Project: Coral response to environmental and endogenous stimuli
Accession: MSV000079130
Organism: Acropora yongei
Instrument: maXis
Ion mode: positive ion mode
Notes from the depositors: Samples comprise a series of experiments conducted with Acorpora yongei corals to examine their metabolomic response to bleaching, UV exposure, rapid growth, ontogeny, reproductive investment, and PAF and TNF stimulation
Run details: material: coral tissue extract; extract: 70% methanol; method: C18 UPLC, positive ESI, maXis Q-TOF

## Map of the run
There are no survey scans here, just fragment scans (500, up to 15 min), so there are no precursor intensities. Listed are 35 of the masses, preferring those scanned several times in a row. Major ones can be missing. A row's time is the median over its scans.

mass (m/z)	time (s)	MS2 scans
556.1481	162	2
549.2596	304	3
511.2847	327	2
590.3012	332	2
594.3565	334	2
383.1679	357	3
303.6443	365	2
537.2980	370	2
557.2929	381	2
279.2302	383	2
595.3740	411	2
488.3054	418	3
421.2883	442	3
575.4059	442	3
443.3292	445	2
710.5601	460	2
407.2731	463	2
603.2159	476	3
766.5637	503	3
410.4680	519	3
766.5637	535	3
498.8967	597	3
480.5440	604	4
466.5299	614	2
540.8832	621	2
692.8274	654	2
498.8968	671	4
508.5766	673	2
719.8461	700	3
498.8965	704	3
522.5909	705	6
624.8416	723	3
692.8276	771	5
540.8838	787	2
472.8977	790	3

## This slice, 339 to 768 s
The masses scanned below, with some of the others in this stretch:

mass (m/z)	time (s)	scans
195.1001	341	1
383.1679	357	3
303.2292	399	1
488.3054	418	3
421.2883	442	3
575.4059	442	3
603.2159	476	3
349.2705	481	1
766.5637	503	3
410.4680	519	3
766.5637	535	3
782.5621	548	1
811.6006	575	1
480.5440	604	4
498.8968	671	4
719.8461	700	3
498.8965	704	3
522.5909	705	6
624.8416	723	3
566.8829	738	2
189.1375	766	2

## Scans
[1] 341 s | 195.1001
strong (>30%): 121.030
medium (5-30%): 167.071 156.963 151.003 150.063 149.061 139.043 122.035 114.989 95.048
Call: Tentative composition C11H15O3+. Confidence 0.79.
Fragment ions: m/z 167.071 C9H11O3+ (loss of C2H4) | m/z 149.061 C9H9O2+ (loss of C2H6O) | m/z 121.030 C7H5O2+ (loss of C4H10O) | m/z 95.048 C6H7O+
Candidates for C11H14O3 [M+H]+, with the chance of each: Butyl paraben, CCCCOC(=O)c1ccc(O)cc1: 0.18 | Butyl salicylate, CCCCOC(=O)c1ccccc1O: 0.07 | Isobutyl 4-hydroxybenzoate, CC(C)COC(=O)c1ccc(O)cc1: 0.06 | something else: 0.69

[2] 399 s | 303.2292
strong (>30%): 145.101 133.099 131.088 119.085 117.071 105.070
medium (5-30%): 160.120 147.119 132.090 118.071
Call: Ion formula C20H31O2+; adduct and structure open. Some main peaks are unassigned, so the spectrum may be mixed.

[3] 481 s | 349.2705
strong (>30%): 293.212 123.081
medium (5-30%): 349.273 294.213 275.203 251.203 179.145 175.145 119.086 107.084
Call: Tentative composition C22H37O3+. Confidence 0.60.
Fragment ions: m/z 349.273 C22H37O3+ precursor | m/z 293.212 C18H29O3+ (loss of C4H8) | m/z 275.203 C18H27O2+ (loss of C4H10O) | m/z 251.203 C16H27O2+ (loss of C6H10O) | m/z 179.145 C12H19O+ | m/z 123.081 C8H11O+ | m/z 119.086 C9H11+ | m/z 107.084 C8H11+

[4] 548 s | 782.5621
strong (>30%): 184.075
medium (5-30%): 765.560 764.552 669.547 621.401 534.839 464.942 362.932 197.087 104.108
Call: Likely formula C44H80NO8P ([M+H]+, ion C44H81NO8P+). Confidence 0.75.
Fragment ions: m/z 764.552 C44H79NO7P+ (loss of H2O) | m/z 104.108 C5H14NO+

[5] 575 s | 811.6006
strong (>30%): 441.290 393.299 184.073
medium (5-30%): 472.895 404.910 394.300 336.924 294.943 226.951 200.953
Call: Tentative composition C46H85NO8P+. What was isolated is the M+1 isotope of that ion.

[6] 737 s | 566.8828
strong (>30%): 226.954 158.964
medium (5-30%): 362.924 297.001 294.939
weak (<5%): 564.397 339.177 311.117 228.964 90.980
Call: Likely inorganic or metal-containing ion. A better scan would help confirm this. Confidence 0.74.

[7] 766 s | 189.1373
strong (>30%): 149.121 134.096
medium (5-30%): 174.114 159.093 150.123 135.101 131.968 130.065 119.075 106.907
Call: Likely formula C12H16N2 ([M+H]+, ion C12H17N2+). Confidence 0.81.
Fragment ions: m/z 159.093 C10H11N2+ (loss of C2H6) | m/z 134.096 C9H12N+ (loss of C3H5N) | m/z 130.065 C9H8N+ (loss of C3H9N)

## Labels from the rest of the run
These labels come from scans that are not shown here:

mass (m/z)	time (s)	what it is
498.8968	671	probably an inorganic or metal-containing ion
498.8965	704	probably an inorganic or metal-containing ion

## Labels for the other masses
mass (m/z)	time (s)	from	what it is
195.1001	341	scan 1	tentatively C11H15O3+
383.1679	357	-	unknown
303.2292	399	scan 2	probably C20H31O2+ (the spectrum may be mixed)
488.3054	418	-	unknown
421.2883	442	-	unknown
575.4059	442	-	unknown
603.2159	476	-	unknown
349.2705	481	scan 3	tentatively C22H37O3+
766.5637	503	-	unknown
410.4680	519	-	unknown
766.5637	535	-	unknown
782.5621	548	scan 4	probably C44H80NO8P [M+H]+
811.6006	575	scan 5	perhaps an isotope peak of C46H85NO8P+
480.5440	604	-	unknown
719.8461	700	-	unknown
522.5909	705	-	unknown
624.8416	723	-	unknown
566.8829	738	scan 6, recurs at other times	probably an inorganic or metal-containing ion (perhaps background, or a peak's tail)
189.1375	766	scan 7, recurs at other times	probably C12H16N2 [M+H]+ (perhaps background, or a peak's tail)